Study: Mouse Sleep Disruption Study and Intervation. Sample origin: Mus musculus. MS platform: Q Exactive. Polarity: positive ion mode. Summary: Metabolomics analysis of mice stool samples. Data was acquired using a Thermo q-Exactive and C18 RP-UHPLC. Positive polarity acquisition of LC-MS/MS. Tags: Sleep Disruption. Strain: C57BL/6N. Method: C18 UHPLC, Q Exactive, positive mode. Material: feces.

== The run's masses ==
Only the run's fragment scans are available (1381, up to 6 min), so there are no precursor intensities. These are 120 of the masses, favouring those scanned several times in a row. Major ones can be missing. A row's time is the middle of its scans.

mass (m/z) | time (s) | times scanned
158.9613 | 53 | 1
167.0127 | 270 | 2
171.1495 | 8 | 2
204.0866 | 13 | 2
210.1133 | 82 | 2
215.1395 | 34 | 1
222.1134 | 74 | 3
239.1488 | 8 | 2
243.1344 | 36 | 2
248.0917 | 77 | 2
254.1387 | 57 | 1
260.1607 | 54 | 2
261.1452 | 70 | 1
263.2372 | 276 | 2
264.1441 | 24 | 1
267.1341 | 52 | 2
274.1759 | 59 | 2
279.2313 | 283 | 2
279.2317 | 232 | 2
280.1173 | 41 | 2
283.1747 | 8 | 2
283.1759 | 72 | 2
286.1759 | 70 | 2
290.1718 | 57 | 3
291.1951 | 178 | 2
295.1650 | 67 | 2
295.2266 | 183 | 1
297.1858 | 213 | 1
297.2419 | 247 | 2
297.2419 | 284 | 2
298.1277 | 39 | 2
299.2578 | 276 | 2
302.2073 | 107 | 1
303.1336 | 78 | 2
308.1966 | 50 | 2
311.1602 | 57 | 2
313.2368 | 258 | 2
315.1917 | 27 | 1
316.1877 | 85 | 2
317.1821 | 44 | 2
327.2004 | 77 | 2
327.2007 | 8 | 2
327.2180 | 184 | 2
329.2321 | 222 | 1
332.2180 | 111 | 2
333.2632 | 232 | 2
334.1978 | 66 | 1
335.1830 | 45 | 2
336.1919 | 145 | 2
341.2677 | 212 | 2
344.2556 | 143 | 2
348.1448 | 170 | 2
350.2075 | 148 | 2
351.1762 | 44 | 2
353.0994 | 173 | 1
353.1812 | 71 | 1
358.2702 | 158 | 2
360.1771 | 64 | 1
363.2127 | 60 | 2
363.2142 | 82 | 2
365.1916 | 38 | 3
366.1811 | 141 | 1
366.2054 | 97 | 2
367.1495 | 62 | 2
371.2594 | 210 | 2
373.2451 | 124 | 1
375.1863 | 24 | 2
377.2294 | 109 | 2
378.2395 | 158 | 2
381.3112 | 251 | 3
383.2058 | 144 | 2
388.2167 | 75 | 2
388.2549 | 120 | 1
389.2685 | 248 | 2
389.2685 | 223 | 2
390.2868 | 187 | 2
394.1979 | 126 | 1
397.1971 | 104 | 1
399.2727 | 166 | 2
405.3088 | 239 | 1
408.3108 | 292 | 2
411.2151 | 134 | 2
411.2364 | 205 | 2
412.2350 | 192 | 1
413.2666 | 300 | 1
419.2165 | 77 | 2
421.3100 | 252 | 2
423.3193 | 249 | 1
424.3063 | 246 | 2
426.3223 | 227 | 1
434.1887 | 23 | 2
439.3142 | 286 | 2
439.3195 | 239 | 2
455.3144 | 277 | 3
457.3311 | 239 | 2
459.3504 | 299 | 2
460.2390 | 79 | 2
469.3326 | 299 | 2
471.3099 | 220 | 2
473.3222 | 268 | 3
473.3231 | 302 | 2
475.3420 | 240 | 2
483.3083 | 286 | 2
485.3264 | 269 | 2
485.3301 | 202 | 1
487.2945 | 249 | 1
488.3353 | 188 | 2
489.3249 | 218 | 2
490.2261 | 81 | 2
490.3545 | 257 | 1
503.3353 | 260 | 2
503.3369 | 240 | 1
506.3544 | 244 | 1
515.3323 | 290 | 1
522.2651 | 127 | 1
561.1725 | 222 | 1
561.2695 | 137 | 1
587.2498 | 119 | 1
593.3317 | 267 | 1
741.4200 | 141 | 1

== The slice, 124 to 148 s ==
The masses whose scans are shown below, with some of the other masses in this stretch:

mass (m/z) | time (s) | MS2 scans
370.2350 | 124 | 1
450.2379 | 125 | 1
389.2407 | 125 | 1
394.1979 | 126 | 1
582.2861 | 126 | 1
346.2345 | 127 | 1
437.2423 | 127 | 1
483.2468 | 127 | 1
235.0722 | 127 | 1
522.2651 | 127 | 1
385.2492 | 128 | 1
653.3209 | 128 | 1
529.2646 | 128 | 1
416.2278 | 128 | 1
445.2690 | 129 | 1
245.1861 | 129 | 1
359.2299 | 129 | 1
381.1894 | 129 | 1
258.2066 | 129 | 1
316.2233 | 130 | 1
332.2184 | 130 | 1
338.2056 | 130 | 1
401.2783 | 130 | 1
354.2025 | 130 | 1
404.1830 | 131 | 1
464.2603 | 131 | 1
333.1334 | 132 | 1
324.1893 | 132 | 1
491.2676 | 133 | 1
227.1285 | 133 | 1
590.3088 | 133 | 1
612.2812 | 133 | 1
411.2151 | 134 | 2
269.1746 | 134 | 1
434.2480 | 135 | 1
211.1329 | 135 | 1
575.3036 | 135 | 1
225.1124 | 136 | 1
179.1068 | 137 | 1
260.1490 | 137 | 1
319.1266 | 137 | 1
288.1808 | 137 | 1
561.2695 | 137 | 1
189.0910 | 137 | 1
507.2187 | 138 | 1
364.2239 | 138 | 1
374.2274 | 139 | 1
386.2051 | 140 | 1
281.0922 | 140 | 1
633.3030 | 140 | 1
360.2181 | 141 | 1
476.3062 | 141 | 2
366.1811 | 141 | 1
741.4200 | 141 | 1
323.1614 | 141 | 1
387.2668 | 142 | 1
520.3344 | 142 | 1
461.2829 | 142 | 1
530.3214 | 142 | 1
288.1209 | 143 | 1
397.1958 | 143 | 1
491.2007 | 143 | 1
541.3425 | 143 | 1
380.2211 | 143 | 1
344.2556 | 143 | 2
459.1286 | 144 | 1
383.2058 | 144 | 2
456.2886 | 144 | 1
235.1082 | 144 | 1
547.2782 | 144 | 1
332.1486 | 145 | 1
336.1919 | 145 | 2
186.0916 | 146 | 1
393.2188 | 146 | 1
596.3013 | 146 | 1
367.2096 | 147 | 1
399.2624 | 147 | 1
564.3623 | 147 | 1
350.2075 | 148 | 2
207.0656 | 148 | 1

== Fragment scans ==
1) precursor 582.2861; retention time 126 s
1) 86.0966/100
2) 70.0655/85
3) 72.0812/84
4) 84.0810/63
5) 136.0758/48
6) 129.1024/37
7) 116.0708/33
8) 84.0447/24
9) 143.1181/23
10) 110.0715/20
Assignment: Low-mass fragments fit 116.0708 C5H10NO2+, 86.0966 C5H12N+, 84.0810 C5H10N+, 84.0447 C4H6NO+, 72.0812 C4H10N+, 70.0655 C4H8N+. No formula scored well. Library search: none.

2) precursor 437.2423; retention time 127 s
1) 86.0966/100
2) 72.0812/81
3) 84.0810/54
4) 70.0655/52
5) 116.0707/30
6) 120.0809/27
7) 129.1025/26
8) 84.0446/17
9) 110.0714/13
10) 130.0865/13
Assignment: Low-mass fragments fit 116.0707 C5H10NO2+, 86.0966 C5H12N+, 84.0810 C5H10N+, 84.0446 C4H6NO+, 72.0812 C4H10N+, 70.0655 C4H8N+. No formula scored well. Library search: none.

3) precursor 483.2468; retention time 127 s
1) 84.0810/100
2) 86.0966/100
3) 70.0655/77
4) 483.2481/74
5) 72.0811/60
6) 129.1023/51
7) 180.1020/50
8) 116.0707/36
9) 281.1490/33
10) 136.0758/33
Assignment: Low-mass fragments fit 116.0707 C5H10NO2+, 86.0966 C5H12N+, 84.0810 C5H10N+, 72.0811 C4H10N+, 70.0655 C4H8N+. No formula scored well. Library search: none.

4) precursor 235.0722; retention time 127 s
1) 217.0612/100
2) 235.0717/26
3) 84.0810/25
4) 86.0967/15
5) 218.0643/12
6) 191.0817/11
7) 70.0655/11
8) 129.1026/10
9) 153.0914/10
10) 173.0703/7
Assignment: Likely formula C11H10N2O4 ([M+H]+, ion C11H11N2O4+).
Peak formulas, by exact mass: 173.0703 C10H9N2O+ (CH2O3 lost); 191.0817 C10H11N2O2+ (CO2 lost); 217.0612 C11H9N2O3+ (H2O lost); 235.0717 C11H11N2O4+ (precursor)

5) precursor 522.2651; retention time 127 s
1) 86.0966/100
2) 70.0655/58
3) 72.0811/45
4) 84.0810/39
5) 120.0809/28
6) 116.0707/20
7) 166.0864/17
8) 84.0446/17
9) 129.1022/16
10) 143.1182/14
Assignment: Low-mass fragments fit 116.0707 C5H10NO2+, 86.0966 C5H12N+, 84.0810 C5H10N+, 84.0446 C4H6NO+, 72.0811 C4H10N+, 70.0655 C4H8N+. No formula scored well. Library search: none.

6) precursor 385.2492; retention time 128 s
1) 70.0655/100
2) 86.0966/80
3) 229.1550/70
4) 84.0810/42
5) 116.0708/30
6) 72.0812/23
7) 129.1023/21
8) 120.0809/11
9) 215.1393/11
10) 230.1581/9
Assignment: Ranked ion formulas (unconfirmed): C23H33N2O3+, score 0.61. The first would be C23H32N2O3 as [M+H]+. If C23H33N2O3+: fragments: 229.1550 C11H21N2O3+, 215.1393 C10H19N2O3+, 116.0708 C5H10NO2+, 86.0966 C5H12N+, 84.0810 C5H10N+, 72.0812 C4H10N+, 70.0655 C4H8N+. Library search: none.

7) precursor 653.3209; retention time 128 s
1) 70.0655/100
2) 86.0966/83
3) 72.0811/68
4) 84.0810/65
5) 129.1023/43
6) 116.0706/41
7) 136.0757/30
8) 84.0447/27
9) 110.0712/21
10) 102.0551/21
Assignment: Tentative composition C26H46N8NaO10+. This ion alone may not settle the call.
Peak formulas, by exact mass: 70.0655 C4H8N+; 72.0811 C4H10N+; 84.0447 C4H6NO+; 84.0810 C5H10N+; 86.0966 C5H12N+; 102.0551 C4H8NO2+; 110.0712 C5H8N3+; 116.0706 C5H10NO2+; 136.0757 C8H10NO+

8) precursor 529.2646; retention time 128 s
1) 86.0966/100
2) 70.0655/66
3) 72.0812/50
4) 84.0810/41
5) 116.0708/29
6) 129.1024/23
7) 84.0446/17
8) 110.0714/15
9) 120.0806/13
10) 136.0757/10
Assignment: Low-mass fragments fit 116.0708 C5H10NO2+, 86.0966 C5H12N+, 84.0810 C5H10N+, 84.0446 C4H6NO+, 72.0812 C4H10N+, 70.0655 C4H8N+. No formula scored well. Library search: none.

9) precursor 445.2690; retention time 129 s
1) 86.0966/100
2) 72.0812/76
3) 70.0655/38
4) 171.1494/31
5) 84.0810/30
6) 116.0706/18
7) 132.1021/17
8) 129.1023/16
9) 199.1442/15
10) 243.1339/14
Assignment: Likely formula C20H36N4O7 ([M+H]+, ion C20H37N4O7+). A better scan would help confirm this.
Peak formulas, by exact mass: 70.0655 C4H8N+; 72.0812 C4H10N+; 84.0810 C5H10N+; 86.0966 C5H12N+; 116.0706 C5H10NO2+; 132.1021 C6H14NO2+; 171.1494 C9H19N2O+; 199.1442 C10H19N2O2+; 243.1339 C11H19N2O4+

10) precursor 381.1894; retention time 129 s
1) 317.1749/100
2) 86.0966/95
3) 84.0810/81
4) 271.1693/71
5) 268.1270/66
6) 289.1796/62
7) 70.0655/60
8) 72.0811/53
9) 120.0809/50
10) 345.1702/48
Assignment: Precursor loses 2 H2O to 345.1702, CH2O2 + H2O to 317.1749. Low-mass fragments fit 86.0966 C5H12N+, 84.0810 C5H10N+, 72.0811 C4H10N+, 70.0655 C4H8N+. No formula scored well. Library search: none.

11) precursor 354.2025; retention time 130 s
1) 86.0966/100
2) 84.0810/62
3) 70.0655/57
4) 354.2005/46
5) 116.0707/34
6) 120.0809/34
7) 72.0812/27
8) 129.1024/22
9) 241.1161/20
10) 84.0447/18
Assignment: Tentative composition C17H28N3O5+. This ion alone may not settle the call.
Peak formulas, by exact mass: 70.0655 C4H8N+; 72.0812 C4H10N+; 84.0447 C4H6NO+; 84.0810 C5H10N+; 86.0966 C5H12N+; 116.0707 C5H10NO2+; 354.2005 C17H28N3O5+ (precursor)

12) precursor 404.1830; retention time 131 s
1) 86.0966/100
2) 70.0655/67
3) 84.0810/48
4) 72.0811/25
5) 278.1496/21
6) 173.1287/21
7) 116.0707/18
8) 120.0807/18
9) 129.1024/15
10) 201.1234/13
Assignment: Low-mass fragments fit 116.0707 C5H10NO2+, 86.0966 C5H12N+, 84.0810 C5H10N+, 72.0811 C4H10N+, 70.0655 C4H8N+. No formula scored well. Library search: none.

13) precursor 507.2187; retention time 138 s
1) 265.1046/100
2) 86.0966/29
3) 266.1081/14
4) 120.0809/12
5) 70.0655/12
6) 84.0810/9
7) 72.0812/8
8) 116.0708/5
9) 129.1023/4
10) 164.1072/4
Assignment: Low-mass fragments fit 116.0708 C5H10NO2+, 86.0966 C5H12N+, 84.0810 C5H10N+, 72.0812 C4H10N+, 70.0655 C4H8N+. Ranked ion formulas (unconfirmed): C21H35N2O12+, score 0.23. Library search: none.

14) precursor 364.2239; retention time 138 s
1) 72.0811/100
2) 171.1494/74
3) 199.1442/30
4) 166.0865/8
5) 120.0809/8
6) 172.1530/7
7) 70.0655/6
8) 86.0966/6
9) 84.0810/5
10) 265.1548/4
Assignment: Likely Val-Val-Phe, CC(C)C(N)C(=O)NC(C(=O)NC(Cc1ccccc1)C(=O)O)C(C)C or a close isomer (C19H29N3O4, [M+H]+).
Peak formulas, by exact mass: 70.0655 C4H8N+; 72.0811 C4H10N+; 84.0810 C5H10N+; 86.0966 C5H12N+; 166.0865 C9H12NO2+; 171.1494 C9H19N2O+; 199.1442 C10H19N2O2+; 265.1548 C14H21N2O3+ (C5H9NO lost)

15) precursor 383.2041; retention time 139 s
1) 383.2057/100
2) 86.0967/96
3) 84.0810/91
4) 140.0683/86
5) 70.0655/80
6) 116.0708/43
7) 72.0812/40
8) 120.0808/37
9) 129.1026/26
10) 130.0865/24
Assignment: Low-mass fragments fit 116.0708 C5H10NO2+, 86.0967 C5H12N+, 84.0810 C5H10N+, 72.0812 C4H10N+, 70.0655 C4H8N+. No formula scored well. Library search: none.

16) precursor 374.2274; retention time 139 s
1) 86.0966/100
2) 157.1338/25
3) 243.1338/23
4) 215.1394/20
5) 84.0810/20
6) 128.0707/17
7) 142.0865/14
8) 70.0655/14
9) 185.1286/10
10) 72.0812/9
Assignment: Likely formula C17H31N3O6 ([M+H]+, ion C17H32N3O6+).
Peak formulas, by exact mass: 70.0655 C4H8N+; 72.0812 C4H10N+; 84.0810 C5H10N+; 86.0966 C5H12N+; 128.0707 C6H10NO2+; 142.0865 C7H12NO2+; 157.1338 C8H17N2O+; 185.1286 C9H17N2O2+; 215.1394 C10H19N2O3+; 243.1338 C11H19N2O4+

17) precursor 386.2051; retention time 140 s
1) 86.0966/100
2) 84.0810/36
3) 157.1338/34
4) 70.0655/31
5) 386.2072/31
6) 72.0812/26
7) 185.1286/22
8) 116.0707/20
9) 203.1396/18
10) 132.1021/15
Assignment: Elutes with scan 14, and the two masses fit one molecule, C19H29N3O4, as [M+H]+ there and [M+Na]+ here. That would make the ion C19H29N3NaO4+.
Structure candidates for C19H29N3O4 [M+Na]+, most likely first: Val-Val-Phe, CC(C)C(N)C(=O)NC(C(=O)NC(Cc1ccccc1)C(=O)O)C(C)C: 0.48; not listed: 0.52
Peak formulas, by exact mass: 70.0655 C4H8N+; 72.0812 C4H10N+; 84.0810 C5H10N+; 86.0966 C5H12N+; 116.0707 C5H10NO2+; 132.1021 C6H14NO2+; 157.1338 C8H17N2O+; 185.1286 C9H17N2O2+; 386.2072 C19H29N3NaO4+ (precursor)

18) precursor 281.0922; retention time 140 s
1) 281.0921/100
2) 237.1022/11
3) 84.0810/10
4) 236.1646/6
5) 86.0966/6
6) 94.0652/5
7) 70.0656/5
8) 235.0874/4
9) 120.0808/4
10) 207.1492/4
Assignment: Likely formula C16H12N2O3 ([M+H]+, ion C16H13N2O3+).

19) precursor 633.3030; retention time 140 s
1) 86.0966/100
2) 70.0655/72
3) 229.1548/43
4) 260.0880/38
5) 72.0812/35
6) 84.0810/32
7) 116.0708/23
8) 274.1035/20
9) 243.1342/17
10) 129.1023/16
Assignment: Low-mass fragments fit 116.0708 C5H10NO2+, 86.0966 C5H12N+, 84.0810 C5H10N+, 72.0812 C4H10N+, 70.0655 C4H8N+. No formula scored well. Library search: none.

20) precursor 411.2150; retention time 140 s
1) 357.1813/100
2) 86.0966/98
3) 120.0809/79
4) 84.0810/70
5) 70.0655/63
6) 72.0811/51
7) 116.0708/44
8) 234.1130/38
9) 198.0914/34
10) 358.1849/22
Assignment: Tentative composition C20H31N2O7+. A better scan would help confirm this.
Peak formulas, by exact mass: 70.0655 C4H8N+; 72.0811 C4H10N+; 84.0810 C5H10N+; 86.0966 C5H12N+; 116.0708 C5H10NO2+; 198.0914 C13H12NO+; 234.1130 C13H16NO3+; 357.1813 C20H25N2O4+ (3 H2O lost)

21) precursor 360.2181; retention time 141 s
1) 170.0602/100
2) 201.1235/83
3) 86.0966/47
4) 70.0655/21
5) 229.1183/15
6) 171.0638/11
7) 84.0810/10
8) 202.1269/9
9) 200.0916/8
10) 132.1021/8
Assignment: Low-mass fragments fit 86.0966 C5H12N+, 84.0810 C5H10N+, 70.0655 C4H8N+. No formula scored well. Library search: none.

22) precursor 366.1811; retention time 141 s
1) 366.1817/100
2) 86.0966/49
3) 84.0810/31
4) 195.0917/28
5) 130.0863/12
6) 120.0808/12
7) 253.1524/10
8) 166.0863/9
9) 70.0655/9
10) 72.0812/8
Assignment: Likely formula C21H23N3O3 ([M+H]+, ion C21H24N3O3+). A better scan would help confirm this.
Peak formulas, by exact mass: 70.0655 C4H8N+; 72.0812 C4H10N+; 84.0810 C5H10N+; 86.0966 C5H12N+; 166.0863 C9H12NO2+; 195.0917 C13H11N2+; 366.1817 C21H24N3O3+ (precursor)

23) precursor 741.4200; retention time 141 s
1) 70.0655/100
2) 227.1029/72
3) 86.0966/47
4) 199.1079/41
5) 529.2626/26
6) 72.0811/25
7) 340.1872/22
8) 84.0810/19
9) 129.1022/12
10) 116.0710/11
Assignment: Low-mass fragments fit 116.0710 C5H10NO2+, 86.0966 C5H12N+, 84.0810 C5H10N+, 72.0811 C4H10N+, 70.0655 C4H8N+. No formula scored well. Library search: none.

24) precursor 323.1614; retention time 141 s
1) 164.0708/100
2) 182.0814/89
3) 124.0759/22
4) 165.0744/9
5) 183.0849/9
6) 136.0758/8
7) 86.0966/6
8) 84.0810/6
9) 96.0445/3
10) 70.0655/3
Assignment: Tentative composition C16H23N2O5+.
Peak formulas, by exact mass: 84.0810 C5H10N+; 86.0966 C5H12N+; 124.0759 C7H10NO+; 136.0758 C8H10NO+; 164.0708 C9H10NO2+; 182.0814 C9H12NO3+

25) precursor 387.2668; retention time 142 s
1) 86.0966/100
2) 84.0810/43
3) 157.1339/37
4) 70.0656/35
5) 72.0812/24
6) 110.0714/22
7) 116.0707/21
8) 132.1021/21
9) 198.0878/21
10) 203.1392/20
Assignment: Low-mass fragments fit 116.0707 C5H10NO2+, 86.0966 C5H12N+, 84.0810 C5H10N+, 72.0812 C4H10N+, 70.0656 C4H8N+. No formula scored well. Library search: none.

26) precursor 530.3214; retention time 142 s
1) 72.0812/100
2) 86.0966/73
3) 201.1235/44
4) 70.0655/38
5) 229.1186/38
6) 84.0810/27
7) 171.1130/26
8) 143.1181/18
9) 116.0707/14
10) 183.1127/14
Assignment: Likely formula C24H43N5O8 ([M+H]+, ion C24H44N5O8+). Likely class: Carboxylic acids and derivatives. A better scan would help confirm this.
Peak formulas, by exact mass: 70.0655 C4H8N+; 72.0812 C4H10N+; 84.0810 C5H10N+; 86.0966 C5H12N+; 116.0707 C5H10NO2+; 143.1181 C7H15N2O+; 171.1130 C8H15N2O2+; 183.1127 C9H15N2O2+; 201.1235 C9H17N2O3+; 229.1186 C10H17N2O4+

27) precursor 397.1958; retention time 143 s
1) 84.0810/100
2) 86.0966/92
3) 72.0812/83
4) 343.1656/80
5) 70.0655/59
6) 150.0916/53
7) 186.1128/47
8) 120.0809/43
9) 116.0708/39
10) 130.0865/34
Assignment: Likely formula C19H28N2O7 ([M+H]+, ion C19H29N2O7+).
Peak formulas, by exact mass: 70.0655 C4H8N+; 72.0812 C4H10N+; 84.0810 C5H10N+; 86.0966 C5H12N+; 116.0708 C5H10NO2+; 150.0916 C9H12NO+; 186.1128 C9H16NO3+; 343.1656 C19H23N2O4+ (3 H2O lost)

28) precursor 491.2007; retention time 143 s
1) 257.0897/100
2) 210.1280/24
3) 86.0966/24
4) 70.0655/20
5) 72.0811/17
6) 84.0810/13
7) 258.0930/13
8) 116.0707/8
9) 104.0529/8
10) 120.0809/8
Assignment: Low-mass fragments fit 116.0707 C5H10NO2+, 86.0966 C5H12N+, 84.0810 C5H10N+, 72.0811 C4H10N+, 70.0655 C4H8N+. No formula scored well. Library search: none.

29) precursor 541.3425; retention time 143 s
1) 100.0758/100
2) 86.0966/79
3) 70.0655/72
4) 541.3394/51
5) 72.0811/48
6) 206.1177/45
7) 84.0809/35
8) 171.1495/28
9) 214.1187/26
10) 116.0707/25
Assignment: Likely formula C30H44N4O5 ([M+H]+, ion C30H45N4O5+). A better scan would help confirm this.
Peak formulas, by exact mass: 70.0655 C4H8N+; 72.0811 C4H10N+; 84.0809 C5H10N+; 86.0966 C5H12N+; 100.0758 C5H10NO+; 116.0707 C5H10NO2+; 171.1495 C9H19N2O+; 206.1177 C12H16NO2+; 214.1187 C9H16N3O3+; 541.3394 C30H45N4O5+ (precursor)

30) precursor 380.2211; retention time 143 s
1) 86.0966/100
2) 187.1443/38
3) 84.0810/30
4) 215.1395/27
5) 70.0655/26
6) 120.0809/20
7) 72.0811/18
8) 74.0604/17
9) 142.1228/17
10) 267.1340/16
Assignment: Tentatively Thr-Ile-Phe, CCC(C)C(NC(=O)C(N)C(C)O)C(=O)NC(Cc1ccccc1)C(=O)O or a related isomer (C19H29N3O5, [M+H]+). Likely class: Polypeptides.
Peak formulas, by exact mass: 70.0655 C4H8N+; 72.0811 C4H10N+; 74.0604 C3H8NO+; 84.0810 C5H10N+; 86.0966 C5H12N+; 142.1228 C8H16NO+; 187.1443 C9H19N2O2+; 215.1395 C10H19N2O3+; 267.1340 C13H19N2O4+

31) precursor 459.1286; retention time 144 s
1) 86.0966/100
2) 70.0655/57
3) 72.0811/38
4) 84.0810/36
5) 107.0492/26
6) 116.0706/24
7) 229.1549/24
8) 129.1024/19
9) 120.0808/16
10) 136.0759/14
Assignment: Low-mass fragments fit 116.0706 C5H10NO2+, 86.0966 C5H12N+, 84.0810 C5H10N+, 72.0811 C4H10N+, 70.0655 C4H8N+. No formula scored well. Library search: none.

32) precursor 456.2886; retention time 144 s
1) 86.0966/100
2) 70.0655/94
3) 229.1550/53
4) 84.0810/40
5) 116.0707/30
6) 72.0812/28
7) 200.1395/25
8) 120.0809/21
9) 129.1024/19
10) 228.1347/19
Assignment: Low-mass fragments fit 116.0707 C5H10NO2+, 86.0966 C5H12N+, 84.0810 C5H10N+, 72.0812 C4H10N+, 70.0655 C4H8N+. Ranked ion formulas (unconfirmed): C23H42N3O4S+, score 0.13. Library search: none.

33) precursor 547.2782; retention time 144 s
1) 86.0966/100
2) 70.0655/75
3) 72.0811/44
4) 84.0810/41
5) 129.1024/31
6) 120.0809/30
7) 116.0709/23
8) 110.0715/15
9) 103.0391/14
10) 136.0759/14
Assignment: Low-mass fragments fit 116.0709 C5H10NO2+, 103.0391 C4H7O3+, 86.0966 C5H12N+, 84.0810 C5H10N+, 72.0811 C4H10N+, 70.0655 C4H8N+. No formula scored well. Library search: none.

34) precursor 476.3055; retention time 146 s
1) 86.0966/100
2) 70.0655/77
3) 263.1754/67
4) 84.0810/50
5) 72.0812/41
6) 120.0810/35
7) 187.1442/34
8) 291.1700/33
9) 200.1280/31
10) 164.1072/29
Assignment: Low-mass fragments fit 86.0966 C5H12N+, 84.0810 C5H10N+, 72.0812 C4H10N+, 70.0655 C4H8N+. No formula scored well. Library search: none.

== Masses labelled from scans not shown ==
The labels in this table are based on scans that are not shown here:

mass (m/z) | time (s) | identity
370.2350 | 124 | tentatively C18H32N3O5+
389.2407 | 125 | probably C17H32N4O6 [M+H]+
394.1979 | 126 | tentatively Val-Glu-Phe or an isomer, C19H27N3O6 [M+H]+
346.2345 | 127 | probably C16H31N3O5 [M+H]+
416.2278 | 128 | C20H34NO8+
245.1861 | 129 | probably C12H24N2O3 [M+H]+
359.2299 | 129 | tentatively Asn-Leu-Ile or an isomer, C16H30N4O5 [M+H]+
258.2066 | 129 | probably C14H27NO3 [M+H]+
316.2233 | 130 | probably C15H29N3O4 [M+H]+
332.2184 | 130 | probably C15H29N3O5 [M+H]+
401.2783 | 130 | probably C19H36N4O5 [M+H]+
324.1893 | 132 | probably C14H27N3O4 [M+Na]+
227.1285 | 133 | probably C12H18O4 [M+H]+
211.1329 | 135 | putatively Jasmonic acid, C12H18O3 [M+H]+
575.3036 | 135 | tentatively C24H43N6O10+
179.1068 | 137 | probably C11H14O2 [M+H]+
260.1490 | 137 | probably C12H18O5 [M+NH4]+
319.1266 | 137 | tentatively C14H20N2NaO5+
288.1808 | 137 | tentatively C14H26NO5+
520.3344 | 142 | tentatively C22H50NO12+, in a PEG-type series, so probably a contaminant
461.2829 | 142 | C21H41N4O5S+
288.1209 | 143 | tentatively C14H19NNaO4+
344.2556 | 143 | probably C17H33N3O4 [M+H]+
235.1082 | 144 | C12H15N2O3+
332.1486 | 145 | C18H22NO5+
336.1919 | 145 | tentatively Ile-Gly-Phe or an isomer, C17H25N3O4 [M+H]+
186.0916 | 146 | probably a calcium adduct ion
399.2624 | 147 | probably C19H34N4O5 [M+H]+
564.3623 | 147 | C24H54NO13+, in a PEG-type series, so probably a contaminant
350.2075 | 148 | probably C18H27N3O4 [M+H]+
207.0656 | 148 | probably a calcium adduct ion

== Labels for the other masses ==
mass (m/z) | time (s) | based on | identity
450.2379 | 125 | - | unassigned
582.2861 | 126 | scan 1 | unassigned
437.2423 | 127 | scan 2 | unassigned
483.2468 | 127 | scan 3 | unassigned
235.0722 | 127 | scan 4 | probably C11H10N2O4 [M+H]+
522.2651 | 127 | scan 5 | unassigned
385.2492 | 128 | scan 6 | unassigned
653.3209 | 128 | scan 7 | tentatively C26H46N8NaO10+
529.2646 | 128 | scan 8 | unassigned
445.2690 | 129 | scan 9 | probably C20H36N4O7 [M+H]+
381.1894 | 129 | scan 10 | unassigned
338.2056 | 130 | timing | probably [M+Na]+ of the molecule that gives 316.2233 (C15H29N3O4)
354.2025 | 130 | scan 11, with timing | tentatively C17H28N3O5+, though it may just be [M+Na]+ of the molecule that gives 332.2184 (C15H29N3O5)
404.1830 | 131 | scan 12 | unassigned
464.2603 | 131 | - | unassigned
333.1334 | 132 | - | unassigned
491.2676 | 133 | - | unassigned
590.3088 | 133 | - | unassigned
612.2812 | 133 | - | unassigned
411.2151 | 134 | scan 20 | tentatively C20H31N2O7+
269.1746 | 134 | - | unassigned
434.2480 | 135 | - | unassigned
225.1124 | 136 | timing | probably [M+H-H2O]+ of the molecule that gives 260.1490 (C12H18O5)
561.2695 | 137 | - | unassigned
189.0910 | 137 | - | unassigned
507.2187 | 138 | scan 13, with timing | probably [2M+Na]+ of the molecule that gives 260.1490 (C12H18O5)
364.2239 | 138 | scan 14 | likely Val-Val-Phe or an isomer, C19H29N3O4 [M+H]+
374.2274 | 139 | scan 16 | probably C17H31N3O6 [M+H]+
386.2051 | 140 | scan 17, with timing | probably [M+Na]+ of the molecule that gives 364.2239 (likely Val-Val-Phe or an isomer)
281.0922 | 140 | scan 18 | probably C16H12N2O3 [M+H]+
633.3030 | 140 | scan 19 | unassigned
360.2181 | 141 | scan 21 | unassigned
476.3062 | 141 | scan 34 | unassigned
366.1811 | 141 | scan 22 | probably C21H23N3O3 [M+H]+
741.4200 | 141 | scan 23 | unassigned
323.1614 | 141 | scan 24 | tentatively C16H23N2O5+
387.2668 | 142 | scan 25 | unassigned
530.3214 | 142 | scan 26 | probably C24H43N5O8 [M+H]+
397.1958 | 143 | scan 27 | probably C19H28N2O7 [M+H]+
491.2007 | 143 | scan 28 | unassigned
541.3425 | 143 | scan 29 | probably C30H44N4O5 [M+H]+
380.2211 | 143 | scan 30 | tentatively Thr-Ile-Phe or an isomer, C19H29N3O5 [M+H]+
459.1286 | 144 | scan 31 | unassigned
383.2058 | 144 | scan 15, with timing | probably [M+NH4]+ of the molecule that gives 366.1811 (C21H23N3O3)
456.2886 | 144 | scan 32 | unassigned
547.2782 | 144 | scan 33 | unassigned
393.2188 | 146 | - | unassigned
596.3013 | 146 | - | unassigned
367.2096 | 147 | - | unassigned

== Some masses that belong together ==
- At 130 s, 2 masses probably come from one molecule, C15H29N3O4: 316.2233 [M+H]+ and 338.2056 [M+Na]+.
- At 137 s, 3 masses probably come from one molecule, C12H18O5: 260.1490 [M+NH4]+, 225.1124 [M+H-H2O]+ and 507.2187 [2M+Na]+.
- At 138 s, 2 masses probably come from one molecule, likely Val-Val-Phe or an isomer (C19H29N3O4): 364.2239 [M+H]+ and 386.2051 [M+Na]+.
- At 141 s, 2 masses probably come from one molecule, C21H23N3O3: 366.1811 [M+H]+ and 383.2058 [M+NH4]+.